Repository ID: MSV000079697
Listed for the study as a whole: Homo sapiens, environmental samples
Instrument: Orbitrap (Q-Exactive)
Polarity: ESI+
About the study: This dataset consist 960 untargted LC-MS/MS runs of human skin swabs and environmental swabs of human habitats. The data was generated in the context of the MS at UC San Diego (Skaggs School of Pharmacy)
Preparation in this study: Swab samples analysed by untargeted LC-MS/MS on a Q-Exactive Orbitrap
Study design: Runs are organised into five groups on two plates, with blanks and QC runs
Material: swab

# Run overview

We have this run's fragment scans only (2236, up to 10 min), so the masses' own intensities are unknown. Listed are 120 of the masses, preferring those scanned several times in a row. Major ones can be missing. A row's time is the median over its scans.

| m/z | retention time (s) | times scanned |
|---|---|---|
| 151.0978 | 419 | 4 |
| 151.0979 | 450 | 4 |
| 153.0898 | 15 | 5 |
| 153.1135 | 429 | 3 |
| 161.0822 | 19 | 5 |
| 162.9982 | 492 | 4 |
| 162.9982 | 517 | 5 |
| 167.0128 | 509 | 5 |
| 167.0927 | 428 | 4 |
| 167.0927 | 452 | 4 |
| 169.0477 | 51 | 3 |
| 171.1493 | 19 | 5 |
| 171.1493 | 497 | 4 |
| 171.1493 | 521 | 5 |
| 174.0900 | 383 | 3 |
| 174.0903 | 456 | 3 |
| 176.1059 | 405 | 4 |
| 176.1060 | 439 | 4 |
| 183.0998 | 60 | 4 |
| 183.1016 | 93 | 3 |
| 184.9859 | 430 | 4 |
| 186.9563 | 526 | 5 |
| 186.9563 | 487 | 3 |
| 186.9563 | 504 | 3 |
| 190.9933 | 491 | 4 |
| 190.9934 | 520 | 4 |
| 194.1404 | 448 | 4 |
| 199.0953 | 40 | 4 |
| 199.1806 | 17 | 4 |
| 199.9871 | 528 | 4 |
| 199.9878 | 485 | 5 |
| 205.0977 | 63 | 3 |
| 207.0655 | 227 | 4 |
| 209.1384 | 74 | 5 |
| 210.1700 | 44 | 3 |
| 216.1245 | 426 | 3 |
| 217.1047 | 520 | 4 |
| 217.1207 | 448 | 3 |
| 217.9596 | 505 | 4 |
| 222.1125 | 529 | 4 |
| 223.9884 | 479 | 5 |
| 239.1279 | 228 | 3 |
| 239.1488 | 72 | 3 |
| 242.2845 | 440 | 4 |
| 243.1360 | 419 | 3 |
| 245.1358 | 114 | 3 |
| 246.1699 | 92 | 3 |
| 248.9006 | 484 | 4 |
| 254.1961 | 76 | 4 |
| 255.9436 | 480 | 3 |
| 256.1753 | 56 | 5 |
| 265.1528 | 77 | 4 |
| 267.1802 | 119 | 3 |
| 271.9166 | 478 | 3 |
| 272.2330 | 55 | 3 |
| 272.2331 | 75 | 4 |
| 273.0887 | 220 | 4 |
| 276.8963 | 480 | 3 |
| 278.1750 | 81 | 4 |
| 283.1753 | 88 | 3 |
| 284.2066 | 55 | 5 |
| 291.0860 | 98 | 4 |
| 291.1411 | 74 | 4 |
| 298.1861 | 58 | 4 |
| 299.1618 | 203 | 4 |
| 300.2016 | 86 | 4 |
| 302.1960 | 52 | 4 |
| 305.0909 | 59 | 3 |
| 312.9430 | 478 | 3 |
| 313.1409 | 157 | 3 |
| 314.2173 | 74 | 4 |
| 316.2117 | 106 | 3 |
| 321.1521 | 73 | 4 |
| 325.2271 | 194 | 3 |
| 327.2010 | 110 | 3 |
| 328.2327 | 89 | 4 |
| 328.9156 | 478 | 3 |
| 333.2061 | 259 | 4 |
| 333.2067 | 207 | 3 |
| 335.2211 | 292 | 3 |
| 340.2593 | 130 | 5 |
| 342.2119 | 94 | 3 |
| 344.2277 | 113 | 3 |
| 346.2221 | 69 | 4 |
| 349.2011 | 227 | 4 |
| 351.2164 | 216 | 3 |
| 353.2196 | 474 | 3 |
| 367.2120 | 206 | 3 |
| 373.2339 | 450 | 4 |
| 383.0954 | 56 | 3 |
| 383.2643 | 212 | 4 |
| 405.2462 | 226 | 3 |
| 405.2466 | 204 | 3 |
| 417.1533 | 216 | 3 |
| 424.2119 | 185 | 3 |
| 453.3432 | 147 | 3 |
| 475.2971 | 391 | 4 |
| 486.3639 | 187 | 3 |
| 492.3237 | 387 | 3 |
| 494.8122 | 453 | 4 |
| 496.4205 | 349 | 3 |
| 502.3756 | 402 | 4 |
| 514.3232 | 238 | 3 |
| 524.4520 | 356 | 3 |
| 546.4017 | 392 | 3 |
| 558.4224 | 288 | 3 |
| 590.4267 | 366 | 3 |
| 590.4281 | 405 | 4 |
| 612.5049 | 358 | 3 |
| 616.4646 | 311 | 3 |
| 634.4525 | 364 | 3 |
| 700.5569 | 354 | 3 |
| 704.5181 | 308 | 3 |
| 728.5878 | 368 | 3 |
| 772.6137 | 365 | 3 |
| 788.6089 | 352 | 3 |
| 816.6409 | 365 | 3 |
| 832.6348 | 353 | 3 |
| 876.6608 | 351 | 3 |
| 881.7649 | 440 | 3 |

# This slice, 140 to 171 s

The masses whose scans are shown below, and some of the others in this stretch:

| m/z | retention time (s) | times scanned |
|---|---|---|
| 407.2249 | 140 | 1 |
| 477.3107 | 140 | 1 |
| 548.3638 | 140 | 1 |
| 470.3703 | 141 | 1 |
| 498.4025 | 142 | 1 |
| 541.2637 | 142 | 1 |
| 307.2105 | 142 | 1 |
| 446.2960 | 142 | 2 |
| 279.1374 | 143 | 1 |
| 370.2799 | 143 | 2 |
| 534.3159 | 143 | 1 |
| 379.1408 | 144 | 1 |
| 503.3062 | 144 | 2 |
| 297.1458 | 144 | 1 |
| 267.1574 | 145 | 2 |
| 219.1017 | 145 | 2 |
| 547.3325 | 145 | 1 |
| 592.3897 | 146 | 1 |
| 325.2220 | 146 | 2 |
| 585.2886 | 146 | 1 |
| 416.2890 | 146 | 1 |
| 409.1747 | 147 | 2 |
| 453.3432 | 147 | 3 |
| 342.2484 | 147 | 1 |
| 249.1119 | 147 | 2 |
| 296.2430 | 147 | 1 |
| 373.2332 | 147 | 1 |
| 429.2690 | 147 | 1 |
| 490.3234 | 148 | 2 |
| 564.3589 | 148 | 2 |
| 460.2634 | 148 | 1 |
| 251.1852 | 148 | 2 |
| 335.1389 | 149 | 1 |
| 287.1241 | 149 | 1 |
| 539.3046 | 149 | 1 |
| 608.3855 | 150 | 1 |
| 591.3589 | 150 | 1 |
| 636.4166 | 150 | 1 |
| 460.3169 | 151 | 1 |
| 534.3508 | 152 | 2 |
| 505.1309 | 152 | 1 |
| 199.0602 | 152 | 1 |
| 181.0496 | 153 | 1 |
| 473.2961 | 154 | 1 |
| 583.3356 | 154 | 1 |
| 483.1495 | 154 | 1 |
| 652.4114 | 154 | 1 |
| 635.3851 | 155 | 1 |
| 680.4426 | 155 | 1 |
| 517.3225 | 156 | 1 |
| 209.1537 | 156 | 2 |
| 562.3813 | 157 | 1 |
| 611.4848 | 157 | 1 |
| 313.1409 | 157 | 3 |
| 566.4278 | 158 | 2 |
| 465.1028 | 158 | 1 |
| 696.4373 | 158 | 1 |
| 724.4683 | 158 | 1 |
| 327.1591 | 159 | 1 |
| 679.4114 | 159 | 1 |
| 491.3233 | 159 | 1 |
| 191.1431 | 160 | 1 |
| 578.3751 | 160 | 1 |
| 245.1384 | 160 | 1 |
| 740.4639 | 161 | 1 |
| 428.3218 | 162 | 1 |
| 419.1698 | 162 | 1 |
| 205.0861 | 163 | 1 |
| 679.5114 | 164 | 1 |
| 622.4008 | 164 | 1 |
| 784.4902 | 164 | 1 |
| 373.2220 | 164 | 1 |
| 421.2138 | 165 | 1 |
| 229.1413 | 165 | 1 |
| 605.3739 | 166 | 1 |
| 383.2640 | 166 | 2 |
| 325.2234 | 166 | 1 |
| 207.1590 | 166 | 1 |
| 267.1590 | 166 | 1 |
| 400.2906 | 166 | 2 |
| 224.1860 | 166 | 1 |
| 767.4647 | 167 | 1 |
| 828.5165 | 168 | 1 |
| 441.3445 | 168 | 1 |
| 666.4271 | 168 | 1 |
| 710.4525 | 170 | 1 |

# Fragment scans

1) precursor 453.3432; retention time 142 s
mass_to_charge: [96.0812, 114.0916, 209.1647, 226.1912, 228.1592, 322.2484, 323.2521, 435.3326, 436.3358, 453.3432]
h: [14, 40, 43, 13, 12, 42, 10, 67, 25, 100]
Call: Composition C24H45N4O4+; not identified further. Estimated probability 0.99.

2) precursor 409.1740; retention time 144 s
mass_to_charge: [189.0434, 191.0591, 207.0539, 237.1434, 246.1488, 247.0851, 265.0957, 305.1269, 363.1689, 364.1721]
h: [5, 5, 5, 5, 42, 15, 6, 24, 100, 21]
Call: Mass differences fit CH2O2 to 363.1689.

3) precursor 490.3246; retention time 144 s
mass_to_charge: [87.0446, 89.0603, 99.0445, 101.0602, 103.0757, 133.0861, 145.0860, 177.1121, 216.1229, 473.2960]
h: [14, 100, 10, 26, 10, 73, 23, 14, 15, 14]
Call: Ion C21H48NO11+, likely [M+NH4]+ of C21H44O11; structure open. Estimated probability 0.97.
Chance of each structure for C21H44O11 [M+NH4]+: COCCOCCOCCOCCOCCOCCOCCOCCOCCOCCO, p=9% | CC(O)COCCOCCOCCOCCOCCOCCOCCOCCOCCO, p=4% | something else, p=87%

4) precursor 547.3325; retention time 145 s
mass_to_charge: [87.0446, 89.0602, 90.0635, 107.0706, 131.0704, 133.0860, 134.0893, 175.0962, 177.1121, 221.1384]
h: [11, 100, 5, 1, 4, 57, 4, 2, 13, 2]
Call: [M+H]+ of C24H50O13, probably dodecaethylene glycol, OCCOCCOCCOCCOCCOCCOCCOCCOCCOCCOCCOCCO. Estimated probability 0.84.
Chance of each structure for C24H50O13 [M+H]+: dodecaethylene glycol, OCCOCCOCCOCCOCCOCCOCCOCCOCCOCCOCCOCCO, p=84% | something else, p=16%

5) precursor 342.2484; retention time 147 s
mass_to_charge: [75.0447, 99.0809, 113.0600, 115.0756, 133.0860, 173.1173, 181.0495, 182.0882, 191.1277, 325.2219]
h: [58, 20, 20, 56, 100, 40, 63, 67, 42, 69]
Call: Mass differences fit NH3 to 325.2219. Ion C15H36NO7+, likely [M+NH4]+ of C15H32O7; structure open. This scan alone may not settle the call. Estimated probability 0.90.
Chance of each structure for C15H32O7 [M+NH4]+: CCCOCCOCCOCCOCCOCCOCCO, p=31% | CC(C)OCCOCCOCCOCCOCCOCCO, p=3% | something else, p=66%

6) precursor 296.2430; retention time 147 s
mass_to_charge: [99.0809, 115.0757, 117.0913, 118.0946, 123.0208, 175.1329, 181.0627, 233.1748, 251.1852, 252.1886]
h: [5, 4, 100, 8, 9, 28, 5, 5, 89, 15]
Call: Mass differences fit C2H7N to 251.1852. [M+NH4]+ of C14H30O5; best candidate, uncertain: CCOCC(C)OCC(C)OCC(C)OCC(C)O. Estimated probability 0.61.
Chance of each structure for C14H30O5 [M+NH4]+: CCOCC(C)OCC(C)OCC(C)OCC(C)O, p=61% | 2-[2-[2-(2-ethoxypropoxy)propoxy]propoxy]propan-1-ol, CCOC(C)COC(C)COC(C)COC(C)CO, p=6% | something else, p=33%

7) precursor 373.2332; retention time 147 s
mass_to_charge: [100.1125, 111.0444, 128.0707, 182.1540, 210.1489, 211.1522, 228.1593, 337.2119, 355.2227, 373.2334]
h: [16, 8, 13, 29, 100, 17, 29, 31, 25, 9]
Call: Mass differences fit H2O to 355.2227, 2 H2O to 337.2119. [M+H]+ of C18H32N2O6, probably O=C(O)CCCCC(=O)NCCCCCCNC(=O)CCCCC(=O)O. Estimated probability 0.75.
Chance of each structure for C18H32N2O6 [M+H]+: O=C(O)CCCCC(=O)NCCCCCCNC(=O)CCCCC(=O)O, p=75% | something else, p=25%

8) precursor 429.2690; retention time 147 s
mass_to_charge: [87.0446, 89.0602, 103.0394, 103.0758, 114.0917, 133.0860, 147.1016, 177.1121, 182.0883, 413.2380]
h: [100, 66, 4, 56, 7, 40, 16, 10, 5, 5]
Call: [M+H]+ of C19H40O10; best candidate, uncertain: nonaethylene glycol monomethyl ether, COCCOCCOCCOCCOCCOCCOCCOCCOCCO. Estimated probability 0.53.
Chance of each structure for C19H40O10 [M+H]+: nonaethylene glycol monomethyl ether, COCCOCCOCCOCCOCCOCCOCCOCCOCCO, p=53% | something else, p=47%

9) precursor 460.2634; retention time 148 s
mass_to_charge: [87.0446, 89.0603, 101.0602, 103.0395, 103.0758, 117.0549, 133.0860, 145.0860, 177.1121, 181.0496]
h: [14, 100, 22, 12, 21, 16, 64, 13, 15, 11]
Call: Fragments with one fitting formula: 117.0549 C5H9O3+, 103.0758 C5H11O2+, 101.0602 C5H9O2+, 89.0603 C4H9O2+, 87.0446 C4H7O2+. Commonly read as 89.0603 (polyethylene glycol unit), though other structures fit.

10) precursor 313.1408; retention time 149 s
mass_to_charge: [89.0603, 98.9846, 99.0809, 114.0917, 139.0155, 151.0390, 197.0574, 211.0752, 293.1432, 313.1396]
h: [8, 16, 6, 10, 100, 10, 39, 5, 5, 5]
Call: Fragments with one fitting formula: 114.0917 C6H12NO+, 99.0809 C6H11O+, 89.0603 C4H9O2+. Ranked ion formulas (unconfirmed): C17H22NaO4+, score 0.17.

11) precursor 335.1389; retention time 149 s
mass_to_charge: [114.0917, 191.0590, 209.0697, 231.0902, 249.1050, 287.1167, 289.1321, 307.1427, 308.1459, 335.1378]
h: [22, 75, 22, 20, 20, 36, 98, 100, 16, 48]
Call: Probably not a sample metabolite as such: calcium adduct ion, CaC17H24N2ONa+. Estimated probability 0.54.

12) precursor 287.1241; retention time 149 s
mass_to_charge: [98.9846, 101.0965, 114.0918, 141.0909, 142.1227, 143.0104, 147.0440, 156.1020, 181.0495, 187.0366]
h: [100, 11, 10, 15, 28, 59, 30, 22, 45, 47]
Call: Fragments with one fitting formula: 156.1020 C8H14NO2+, 142.1227 C8H16NO+, 114.0918 C6H12NO+, 101.0965 C6H13O+.

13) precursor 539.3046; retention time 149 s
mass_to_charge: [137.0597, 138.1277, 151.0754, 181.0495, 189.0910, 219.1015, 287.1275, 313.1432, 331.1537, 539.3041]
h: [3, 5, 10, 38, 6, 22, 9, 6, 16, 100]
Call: Ion formula probably C23H48NaO12+. Another ion of the same compound would help confirm this. Estimated probability 0.62.

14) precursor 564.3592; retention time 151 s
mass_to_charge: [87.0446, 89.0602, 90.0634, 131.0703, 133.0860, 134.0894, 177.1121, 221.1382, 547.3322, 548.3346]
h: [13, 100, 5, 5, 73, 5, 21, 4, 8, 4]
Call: Elutes with scan 4, and the two masses fit one molecule, C24H50O13, as [M+H]+ there and [M+NH4]+ here. Putatively dodecaethylene glycol (C24H50O13, [M+NH4]+): OCCOCCOCCOCCOCCOCCOCCOCCOCCOCCOCCOCCO

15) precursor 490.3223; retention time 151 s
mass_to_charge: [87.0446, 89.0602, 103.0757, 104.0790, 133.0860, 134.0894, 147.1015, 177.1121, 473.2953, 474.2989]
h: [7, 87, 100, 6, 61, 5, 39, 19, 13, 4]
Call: Mass differences fit NH3 to 473.2953. [M+NH4]+ of C21H44O11, probably COCCOCCOCCOCCOCCOCCOCCOCCOCCOCCO. Estimated probability 0.75. Likely class: Organooxygen compounds.
Chance of each structure for C21H44O11 [M+NH4]+: COCCOCCOCCOCCOCCOCCOCCOCCOCCOCCO, p=75% | something else, p=25%

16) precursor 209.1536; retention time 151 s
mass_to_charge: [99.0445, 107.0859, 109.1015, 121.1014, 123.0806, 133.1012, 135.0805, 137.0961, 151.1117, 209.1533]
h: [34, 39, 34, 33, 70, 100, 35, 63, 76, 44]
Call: Composition C13H21O2+; not identified further. Estimated probability 1.00.

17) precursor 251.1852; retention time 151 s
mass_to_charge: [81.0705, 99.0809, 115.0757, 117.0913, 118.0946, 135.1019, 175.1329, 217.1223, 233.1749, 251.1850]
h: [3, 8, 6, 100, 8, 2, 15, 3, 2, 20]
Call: Ion C12H27O5+, likely [M+H]+ of C12H26O5; structure open. Estimated probability 0.97.
Chance of each structure for C12H26O5 [M+H]+: CC(O)COCC(C)OC(C)COCC(C)O, p=29% | Tetrapropylene glycol, CC(O)COC(C)COC(C)COC(C)CO, p=18% | CC(O)COC(C)COCC(C)OCC(C)O, p=17% | 1-[2-[2-(2-hydroxypropoxy)propoxy]propoxy]propan-2-ol, CC(O)COCC(C)OCC(C)OCC(C)O, p=9% | 3-[3-[3-(3-hydroxypropoxy)propoxy]propoxy]propan-1-ol, OCCCOCCCOCCCOCCCO, p=9% | something else, p=18%

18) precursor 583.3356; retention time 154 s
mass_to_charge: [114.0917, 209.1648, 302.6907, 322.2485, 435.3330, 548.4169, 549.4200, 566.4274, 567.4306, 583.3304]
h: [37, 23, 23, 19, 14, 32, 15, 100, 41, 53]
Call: Fragments with one fitting formula: 114.0917 C6H12NO+.

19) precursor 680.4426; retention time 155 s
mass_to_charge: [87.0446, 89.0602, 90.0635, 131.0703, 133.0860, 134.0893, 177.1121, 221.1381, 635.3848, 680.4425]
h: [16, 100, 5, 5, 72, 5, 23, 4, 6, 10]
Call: Ion C30H66NO15+, likely [M+NH4]+ of C30H62O15; structure open. Estimated probability 0.87.
Chance of each structure for C30H62O15 [M+NH4]+: CCOCCOCCOCCOCCOCCOCCOCCOCCOCCOCCOCCOCCOCCOCCO, p=43% | OCCOCCOCCOCCOCCOCCOCCCCOCCOCCOCCOCCOCCOCCOCCO, p=17% | something else, p=40%

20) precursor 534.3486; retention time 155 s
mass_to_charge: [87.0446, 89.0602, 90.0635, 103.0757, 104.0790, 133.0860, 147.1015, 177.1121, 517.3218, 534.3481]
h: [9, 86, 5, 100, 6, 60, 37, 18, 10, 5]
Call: [M+NH4]+ of C23H48O12, probably COCCOCCOCCOCCOCCOCCOCCOCCOCCOCCOCCO. Estimated probability 0.77.
Chance of each structure for C23H48O12 [M+NH4]+: COCCOCCOCCOCCOCCOCCOCCOCCOCCOCCOCCO, p=77% | something else, p=23%

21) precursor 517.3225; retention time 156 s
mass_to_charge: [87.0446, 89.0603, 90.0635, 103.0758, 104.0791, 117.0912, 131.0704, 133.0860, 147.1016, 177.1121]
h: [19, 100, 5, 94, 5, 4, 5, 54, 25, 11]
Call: Appears at about the same time as scan 20, and the two masses fit one molecule, C23H48O12, as [M+NH4]+ there and [M+H]+ here. [M+H]+ of C23H48O12; best candidate, uncertain: COCCOCCOCCOCCOCCOCCOCCOCCOCCOCCOCCO. Estimated probability 0.70.
Chance of each structure for C23H48O12 [M+H]+: COCCOCCOCCOCCOCCOCCOCCOCCOCCOCCOCCO, p=70% | something else, p=30%

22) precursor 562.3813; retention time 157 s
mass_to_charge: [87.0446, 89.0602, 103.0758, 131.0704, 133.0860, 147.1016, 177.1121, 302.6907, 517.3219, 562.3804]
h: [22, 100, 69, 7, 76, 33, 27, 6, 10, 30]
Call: Ion formula probably C25H56NO12+. Estimated probability 0.70.

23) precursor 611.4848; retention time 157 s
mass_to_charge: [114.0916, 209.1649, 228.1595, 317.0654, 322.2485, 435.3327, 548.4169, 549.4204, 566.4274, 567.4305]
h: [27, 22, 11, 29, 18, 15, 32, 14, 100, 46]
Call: Mass differences fit C2H7N to 566.4274. Fragments with one fitting formula: 114.0916 C6H12NO+.

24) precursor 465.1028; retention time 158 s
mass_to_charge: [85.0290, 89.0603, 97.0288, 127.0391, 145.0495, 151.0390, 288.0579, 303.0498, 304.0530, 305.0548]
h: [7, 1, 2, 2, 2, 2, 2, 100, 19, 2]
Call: Composition C21H21O12+; not identified further. Estimated probability 1.00.

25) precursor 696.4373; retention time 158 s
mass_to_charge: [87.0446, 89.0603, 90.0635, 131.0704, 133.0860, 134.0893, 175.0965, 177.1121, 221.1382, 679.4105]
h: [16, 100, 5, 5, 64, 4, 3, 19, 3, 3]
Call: [M+NH4]+ of C30H62O16, probably HO-PEG15-OH, OCCOCCOCCOCCOCCOCCOCCOCCOCCOCCOCCOCCOCCOCCOCCO. Estimated probability 0.89.
Chance of each structure for C30H62O16 [M+NH4]+: HO-PEG15-OH, OCCOCCOCCOCCOCCOCCOCCOCCOCCOCCOCCOCCOCCOCCOCCO, p=89% | something else, p=11%

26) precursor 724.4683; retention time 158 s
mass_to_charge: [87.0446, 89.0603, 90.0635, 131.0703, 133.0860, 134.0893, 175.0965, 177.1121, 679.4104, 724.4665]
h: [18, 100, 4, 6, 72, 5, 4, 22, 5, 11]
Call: Ion formula probably C32H70NO16+. Estimated probability 0.59.
Chance of each structure for C32H66O16 [M+NH4]+: OCCOCCOCCOCCOCCOCCOCCOCCCCOCCOCCOCCOCCOCCOCCOCCO (in silico), p=11% | CCOCCOCCOCCOCCOCCOCCOCCOCCOCCOCCOCCOCCOCCOCCOCCO, p=4% | something else, p=85%

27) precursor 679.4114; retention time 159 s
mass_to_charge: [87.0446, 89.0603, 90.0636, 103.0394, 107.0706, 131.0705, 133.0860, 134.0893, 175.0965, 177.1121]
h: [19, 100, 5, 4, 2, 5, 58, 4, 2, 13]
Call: Comes out with scan 25, and together they fit one molecule, C30H62O16, as [M+NH4]+ there and [M+H]+ here. [M+H]+ of C30H62O16, probably HO-PEG15-OH, OCCOCCOCCOCCOCCOCCOCCOCCOCCOCCOCCOCCOCCOCCOCCO. Estimated probability 0.86.
Chance of each structure for C30H62O16 [M+H]+: HO-PEG15-OH, OCCOCCOCCOCCOCCOCCOCCOCCOCCOCCOCCOCCOCCOCCOCCO, p=86% | something else, p=14%

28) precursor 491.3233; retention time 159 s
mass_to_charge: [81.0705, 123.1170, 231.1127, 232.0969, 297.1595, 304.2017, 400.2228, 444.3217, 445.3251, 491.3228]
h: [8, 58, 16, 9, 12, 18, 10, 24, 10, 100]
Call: Ion formula probably C26H43N4O5+. Estimated probability 0.63.

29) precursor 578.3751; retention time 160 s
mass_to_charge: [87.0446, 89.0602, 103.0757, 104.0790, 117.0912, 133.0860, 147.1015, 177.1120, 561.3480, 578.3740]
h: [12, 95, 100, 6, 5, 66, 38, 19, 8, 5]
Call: [M+NH4]+ of C25H52O13, probably COCCOCCOCCOCCOCCOCCOCCOCCOCCOCCOCCOCCO. Estimated probability 0.70.
Chance of each structure for C25H52O13 [M+NH4]+: COCCOCCOCCOCCOCCOCCOCCOCCOCCOCCOCCOCCO, p=70% | something else, p=30%

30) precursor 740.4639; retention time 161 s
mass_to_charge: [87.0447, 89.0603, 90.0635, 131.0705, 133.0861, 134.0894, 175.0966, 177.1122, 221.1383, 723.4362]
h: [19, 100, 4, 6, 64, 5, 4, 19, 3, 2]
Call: [M+NH4]+ of C32H66O17, probably HO-PEG16-OH, OCCOCCOCCOCCOCCOCCOCCOCCOCCOCCOCCOCCOCCOCCOCCOCCO. Estimated probability 0.84. Likely class: Organooxygen compounds.
Chance of each structure for C32H66O17 [M+NH4]+: HO-PEG16-OH, OCCOCCOCCOCCOCCOCCOCCOCCOCCOCCOCCOCCOCCOCCOCCOCCO, p=84% | something else, p=16%

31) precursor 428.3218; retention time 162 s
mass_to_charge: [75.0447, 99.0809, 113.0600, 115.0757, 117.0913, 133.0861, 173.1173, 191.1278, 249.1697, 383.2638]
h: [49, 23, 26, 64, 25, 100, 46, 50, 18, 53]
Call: Mass differences fit C2H7N to 383.2638. Ion formula probably C20H46NO8+. The call may need more than this one scan. Estimated probability 0.58.

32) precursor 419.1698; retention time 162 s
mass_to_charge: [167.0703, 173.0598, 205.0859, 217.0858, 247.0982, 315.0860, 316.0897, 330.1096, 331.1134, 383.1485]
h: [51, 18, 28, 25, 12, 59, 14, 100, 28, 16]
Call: Mass differences fit 2 H2O to 383.1485. [M+H]+ of C22H26O8; probably syringaresinol, COc1cc(C2OCC3C(c4cc(OC)c(O)c(OC)c4)OCC23)cc(OC)c1O or a near isomer. Estimated probability 0.80.
Chance of each structure for C22H26O8 [M+H]+: syringaresinol, COc1cc(C2OCC3C(c4cc(OC)c(O)c(OC)c4)OCC23)cc(OC)c1O, p=44% | something else, p=56%

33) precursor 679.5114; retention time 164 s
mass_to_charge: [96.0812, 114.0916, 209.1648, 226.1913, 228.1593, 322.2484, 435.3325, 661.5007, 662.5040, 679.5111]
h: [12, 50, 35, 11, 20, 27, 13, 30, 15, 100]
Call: Mass differences fit H2O to 661.5007. Ion formula probably C36H67N6O6+. This scan alone may not settle the call. Estimated probability 0.86.

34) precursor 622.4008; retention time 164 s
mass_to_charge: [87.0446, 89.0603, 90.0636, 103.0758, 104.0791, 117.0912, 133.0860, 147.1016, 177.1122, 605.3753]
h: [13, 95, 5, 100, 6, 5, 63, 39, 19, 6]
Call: [M+NH4]+ of C27H56O14; best candidate, uncertain: COCCOCCOCCOCCOCCOCCOCCOCCOCCOCCOCCOCCOCCO. Estimated probability 0.65.
Chance of each structure for C27H56O14 [M+NH4]+: COCCOCCOCCOCCOCCOCCOCCOCCOCCOCCOCCOCCOCCO, p=65% | something else, p=35%

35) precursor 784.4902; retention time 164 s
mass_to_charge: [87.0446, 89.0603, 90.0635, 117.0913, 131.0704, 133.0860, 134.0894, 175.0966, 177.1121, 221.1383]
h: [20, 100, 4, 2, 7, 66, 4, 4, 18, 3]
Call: [M+NH4]+ of C34H70O18, probably HO-PEG17-OH, OCCOCCOCCOCCOCCOCCOCCOCCOCCOCCOCCOCCOCCOCCOCCOCCOCCO. Estimated probability 0.87.
Chance of each structure for C34H70O18 [M+NH4]+: HO-PEG17-OH, OCCOCCOCCOCCOCCOCCOCCOCCOCCOCCOCCOCCOCCOCCOCCOCCOCCO, p=87% | something else, p=13%

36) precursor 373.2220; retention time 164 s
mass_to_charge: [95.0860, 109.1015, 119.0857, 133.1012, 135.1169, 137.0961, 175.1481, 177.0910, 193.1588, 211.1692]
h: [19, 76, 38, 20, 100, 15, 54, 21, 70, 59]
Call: Mass differences fit C6H10O5 to 211.1692, C6H12O6 to 193.1588. Ion C19H33O7+, likely [M+H]+ of C19H32O7; structure open. Estimated probability 0.98.
Chance of each structure for C19H32O7 [M+H]+: CC1=CC(=O)CC(C)(C)C1CCC(C)OC1OC(CO)C(O)C(O)C1O, p=12% | something else, p=88%

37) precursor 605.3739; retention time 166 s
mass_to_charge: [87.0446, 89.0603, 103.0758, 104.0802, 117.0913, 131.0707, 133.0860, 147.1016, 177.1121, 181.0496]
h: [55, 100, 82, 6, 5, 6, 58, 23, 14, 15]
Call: Appears at about the same time as scan 34, and together they fit one molecule, C27H56O14, as [M+NH4]+ there and [M+H]+ here. [M+H]+ of C27H56O14; best candidate, uncertain: COCCOCCOCCOCCOCCOCCOCCOCCOCCOCCOCCOCCOCCO. Estimated probability 0.60. Likely class: Organooxygen compounds.
Chance of each structure for C27H56O14 [M+H]+: COCCOCCOCCOCCOCCOCCOCCOCCOCCOCCOCCOCCOCCO, p=60% | something else, p=40%

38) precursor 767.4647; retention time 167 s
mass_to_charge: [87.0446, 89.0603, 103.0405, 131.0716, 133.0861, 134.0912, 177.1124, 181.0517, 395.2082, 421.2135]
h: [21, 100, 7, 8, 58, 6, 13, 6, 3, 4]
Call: Elutes with scan 35, and the two masses fit one molecule, C34H70O18, as [M+NH4]+ there and [M+H]+ here. [M+H]+ of C34H70O18, probably HO-PEG17-OH, OCCOCCOCCOCCOCCOCCOCCOCCOCCOCCOCCOCCOCCOCCOCCOCCOCCO. Estimated probability 0.79.
Chance of each structure for C34H70O18 [M+H]+: HO-PEG17-OH, OCCOCCOCCOCCOCCOCCOCCOCCOCCOCCOCCOCCOCCOCCOCCOCCOCCO, p=79% | something else, p=21%

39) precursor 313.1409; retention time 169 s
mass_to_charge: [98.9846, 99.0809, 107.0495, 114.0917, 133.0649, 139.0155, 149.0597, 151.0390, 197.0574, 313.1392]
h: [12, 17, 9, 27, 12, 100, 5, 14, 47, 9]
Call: Fragments with one fitting formula: 114.0917 C6H12NO+, 107.0495 C7H7O+, 99.0809 C6H11O+.

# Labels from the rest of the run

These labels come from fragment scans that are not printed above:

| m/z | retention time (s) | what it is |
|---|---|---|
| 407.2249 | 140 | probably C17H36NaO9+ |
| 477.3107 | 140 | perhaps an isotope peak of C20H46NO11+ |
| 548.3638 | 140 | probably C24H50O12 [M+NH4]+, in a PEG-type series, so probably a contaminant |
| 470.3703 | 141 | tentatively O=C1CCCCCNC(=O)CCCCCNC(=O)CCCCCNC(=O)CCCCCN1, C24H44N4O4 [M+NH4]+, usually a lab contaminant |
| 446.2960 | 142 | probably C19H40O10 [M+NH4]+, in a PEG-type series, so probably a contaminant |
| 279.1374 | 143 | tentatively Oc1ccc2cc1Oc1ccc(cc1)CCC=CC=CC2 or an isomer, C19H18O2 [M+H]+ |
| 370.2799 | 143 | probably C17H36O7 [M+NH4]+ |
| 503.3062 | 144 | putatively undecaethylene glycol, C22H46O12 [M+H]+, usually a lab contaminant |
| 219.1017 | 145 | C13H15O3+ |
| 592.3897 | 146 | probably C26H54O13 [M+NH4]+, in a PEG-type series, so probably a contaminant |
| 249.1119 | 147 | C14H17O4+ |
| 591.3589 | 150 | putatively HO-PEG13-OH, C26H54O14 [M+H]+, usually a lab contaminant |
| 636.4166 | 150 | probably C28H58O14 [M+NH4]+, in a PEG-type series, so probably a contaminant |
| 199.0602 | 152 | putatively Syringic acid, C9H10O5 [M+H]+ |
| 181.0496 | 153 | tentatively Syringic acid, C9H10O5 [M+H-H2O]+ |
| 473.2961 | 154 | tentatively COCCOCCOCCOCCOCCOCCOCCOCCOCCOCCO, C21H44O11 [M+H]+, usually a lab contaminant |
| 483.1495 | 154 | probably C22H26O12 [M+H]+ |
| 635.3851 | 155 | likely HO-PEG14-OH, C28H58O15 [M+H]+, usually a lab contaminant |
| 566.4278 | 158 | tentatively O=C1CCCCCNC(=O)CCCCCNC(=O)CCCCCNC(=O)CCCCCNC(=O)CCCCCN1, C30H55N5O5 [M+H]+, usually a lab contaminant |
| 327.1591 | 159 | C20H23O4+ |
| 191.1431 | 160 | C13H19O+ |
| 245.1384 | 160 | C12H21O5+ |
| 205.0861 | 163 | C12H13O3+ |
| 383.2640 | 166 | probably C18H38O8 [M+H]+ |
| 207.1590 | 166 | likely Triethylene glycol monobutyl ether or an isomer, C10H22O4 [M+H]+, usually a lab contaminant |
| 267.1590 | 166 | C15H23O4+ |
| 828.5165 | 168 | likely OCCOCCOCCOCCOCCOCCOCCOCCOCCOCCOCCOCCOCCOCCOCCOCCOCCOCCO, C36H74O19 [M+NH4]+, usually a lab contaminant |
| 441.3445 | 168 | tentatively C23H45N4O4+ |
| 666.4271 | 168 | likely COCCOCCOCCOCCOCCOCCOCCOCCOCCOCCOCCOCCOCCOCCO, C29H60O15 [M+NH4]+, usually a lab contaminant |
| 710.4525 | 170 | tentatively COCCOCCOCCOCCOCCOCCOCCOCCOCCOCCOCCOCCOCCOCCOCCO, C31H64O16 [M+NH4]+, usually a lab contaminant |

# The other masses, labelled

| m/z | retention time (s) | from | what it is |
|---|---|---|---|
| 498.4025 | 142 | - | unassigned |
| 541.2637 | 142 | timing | probably [M+K]+ of the molecule that gives 503.3062 (putatively undecaethylene glycol), usually a lab contaminant |
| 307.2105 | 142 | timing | probably [M+H-H2O]+ of the molecule that gives 342.2484 (C15H32O7) |
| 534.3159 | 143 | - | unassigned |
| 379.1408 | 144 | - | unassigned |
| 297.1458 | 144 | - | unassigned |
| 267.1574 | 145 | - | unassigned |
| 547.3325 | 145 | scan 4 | likely dodecaethylene glycol, C24H50O13 [M+H]+, usually a lab contaminant |
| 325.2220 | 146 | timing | probably [M+H]+ of the molecule that gives 342.2484 (C15H32O7) |
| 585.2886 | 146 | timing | probably [M+K]+ of the molecule that gives 547.3325 (likely dodecaethylene glycol), usually a lab contaminant |
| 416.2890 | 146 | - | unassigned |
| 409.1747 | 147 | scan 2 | unassigned |
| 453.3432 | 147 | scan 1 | C24H45N4O4+ |
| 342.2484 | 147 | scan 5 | probably C15H32O7 [M+NH4]+ |
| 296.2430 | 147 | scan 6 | tentatively CCOCC(C)OCC(C)OCC(C)OCC(C)O, C14H30O5 [M+NH4]+, usually a lab contaminant |
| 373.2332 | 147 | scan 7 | likely O=C(O)CCCCC(=O)NCCCCCCNC(=O)CCCCC(=O)O, C18H32N2O6 [M+H]+, usually a lab contaminant |
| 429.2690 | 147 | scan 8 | tentatively nonaethylene glycol monomethyl ether, C19H40O10 [M+H]+, usually a lab contaminant |
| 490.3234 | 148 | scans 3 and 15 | likely COCCOCCOCCOCCOCCOCCOCCOCCOCCOCCO, C21H44O11 [M+NH4]+, usually a lab contaminant |
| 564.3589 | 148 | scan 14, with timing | probably [M+NH4]+ of the molecule that gives 547.3325 (likely dodecaethylene glycol), usually a lab contaminant |
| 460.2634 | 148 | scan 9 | unassigned |
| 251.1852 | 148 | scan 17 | probably C12H26O5 [M+H]+ |
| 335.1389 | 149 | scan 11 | probably a calcium adduct ion |
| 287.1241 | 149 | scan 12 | unassigned |
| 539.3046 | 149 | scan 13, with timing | probably [M+Na]+ of the molecule that gives 534.3508 (likely COCCOCCOCCOCCOCCOCCOCCOCCOCCOCCOCCO), usually a lab contaminant |
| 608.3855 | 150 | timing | probably [M+NH4]+ of the molecule that gives 591.3589 (putatively HO-PEG13-OH), usually a lab contaminant |
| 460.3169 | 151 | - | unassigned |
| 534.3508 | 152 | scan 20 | likely COCCOCCOCCOCCOCCOCCOCCOCCOCCOCCOCCO, C23H48O12 [M+NH4]+, usually a lab contaminant |
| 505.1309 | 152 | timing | probably [M+Na]+ of the molecule that gives 483.1495 (C22H26O12) |
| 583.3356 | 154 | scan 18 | unassigned |
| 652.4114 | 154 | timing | probably [M+NH4]+ of the molecule that gives 635.3851 (likely HO-PEG14-OH), usually a lab contaminant |
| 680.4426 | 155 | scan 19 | probably C30H62O15 [M+NH4]+, in a PEG-type series, so probably a contaminant |
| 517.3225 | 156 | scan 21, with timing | probably [M+H]+ of the molecule that gives 534.3508 (likely COCCOCCOCCOCCOCCOCCOCCOCCOCCOCCOCCO), usually a lab contaminant |
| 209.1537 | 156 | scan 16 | C13H21O2+ |
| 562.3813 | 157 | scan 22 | tentatively C25H56NO12+ |
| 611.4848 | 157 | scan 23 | unassigned |
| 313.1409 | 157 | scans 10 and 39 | unassigned |
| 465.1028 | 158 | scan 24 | C21H21O12+ |
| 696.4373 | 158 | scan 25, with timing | probably [M+NH4]+ of the molecule that gives 679.4114 (likely HO-PEG15-OH), usually a lab contaminant |
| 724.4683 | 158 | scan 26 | tentatively C32H70NO16+, in a PEG-type series, so probably a contaminant |
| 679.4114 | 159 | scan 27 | likely HO-PEG15-OH, C30H62O16 [M+H]+, usually a lab contaminant |
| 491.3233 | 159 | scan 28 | tentatively C26H43N4O5+ |
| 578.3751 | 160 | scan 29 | likely COCCOCCOCCOCCOCCOCCOCCOCCOCCOCCOCCOCCO, C25H52O13 [M+NH4]+, usually a lab contaminant |
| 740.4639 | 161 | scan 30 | likely HO-PEG16-OH, C32H66O17 [M+NH4]+, usually a lab contaminant |
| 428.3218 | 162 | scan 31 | tentatively C20H46NO8+ |
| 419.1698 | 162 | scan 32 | likely syringaresinol or an isomer, C22H26O8 [M+H]+ |
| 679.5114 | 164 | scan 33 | tentatively C36H67N6O6+ |
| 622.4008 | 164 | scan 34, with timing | probably [M+NH4]+ of the molecule that gives 605.3739 (tentatively COCCOCCOCCOCCOCCOCCOCCOCCOCCOCCOCCOCCOCCO), usually a lab contaminant |
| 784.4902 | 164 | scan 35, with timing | probably [M+NH4]+ of the molecule that gives 767.4647 (likely HO-PEG17-OH), usually a lab contaminant |
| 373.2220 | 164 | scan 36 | probably C19H32O7 [M+H]+ |
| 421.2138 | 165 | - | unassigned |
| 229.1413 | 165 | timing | probably [M+Na]+ of the molecule that gives 207.1590 (likely Triethylene glycol monobutyl ether or an isomer), usually a lab contaminant |
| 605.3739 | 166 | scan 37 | tentatively COCCOCCOCCOCCOCCOCCOCCOCCOCCOCCOCCOCCOCCO, C27H56O14 [M+H]+, usually a lab contaminant |
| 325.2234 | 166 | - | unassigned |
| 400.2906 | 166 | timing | probably [M+NH4]+ of the molecule that gives 383.2640 (C18H38O8) |
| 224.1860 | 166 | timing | probably [M+NH4]+ of the molecule that gives 207.1590 (likely Triethylene glycol monobutyl ether or an isomer), usually a lab contaminant |
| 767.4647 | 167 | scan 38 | likely HO-PEG17-OH, C34H70O18 [M+H]+, usually a lab contaminant |

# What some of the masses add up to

- At 144 s, 2 masses probably come from one molecule, putatively undecaethylene glycol (C22H46O12), usually a lab contaminant: 503.3062 [M+H]+ and 541.2637 [M+K]+.
- At 145 s, 3 masses probably come from one molecule, likely dodecaethylene glycol (C24H50O13), usually a lab contaminant: 547.3325 [M+H]+, 564.3589 [M+NH4]+ and 585.2886 [M+K]+.
- At 147 s, 3 masses probably come from one molecule, C15H32O7: 342.2484 [M+NH4]+, 325.2220 [M+H]+ and 307.2105 [M+H-H2O]+.
- At 150 s, 2 masses probably come from one molecule, putatively HO-PEG13-OH (C26H54O14), usually a lab contaminant: 591.3589 [M+H]+ and 608.3855 [M+NH4]+.
- At 152 s, 3 masses probably come from one molecule, likely COCCOCCOCCOCCOCCOCCOCCOCCOCCOCCOCCO (C23H48O12), usually a lab contaminant: 534.3508 [M+NH4]+, 517.3225 [M+H]+ and 539.3046 [M+Na]+.
- At 154 s, 2 masses probably come from one molecule, C22H26O12: 483.1495 [M+H]+ and 505.1309 [M+Na]+.
- At 155 s, 2 masses probably come from one molecule, likely HO-PEG14-OH (C28H58O15), usually a lab contaminant: 635.3851 [M+H]+ and 652.4114 [M+NH4]+.
- At 159 s, 2 masses probably come from one molecule, likely HO-PEG15-OH (C30H62O16), usually a lab contaminant: 679.4114 [M+H]+ and 696.4373 [M+NH4]+.
- At 166 s, 2 masses probably come from one molecule, tentatively COCCOCCOCCOCCOCCOCCOCCOCCOCCOCCOCCOCCOCCO (C27H56O14), usually a lab contaminant: 605.3739 [M+H]+ and 622.4008 [M+NH4]+.
- At 166 s, 2 masses probably come from one molecule, C18H38O8: 383.2640 [M+H]+ and 400.2906 [M+NH4]+.
- At 166 s, 3 masses probably come from one molecule, likely Triethylene glycol monobutyl ether or an isomer (C10H22O4), usually a lab contaminant: 207.1590 [M+H]+, 229.1413 [M+Na]+ and 224.1860 [M+NH4]+.
- At 167 s, 2 masses probably come from one molecule, likely HO-PEG17-OH (C34H70O18), usually a lab contaminant: 767.4647 [M+H]+ and 784.4902 [M+NH4]+.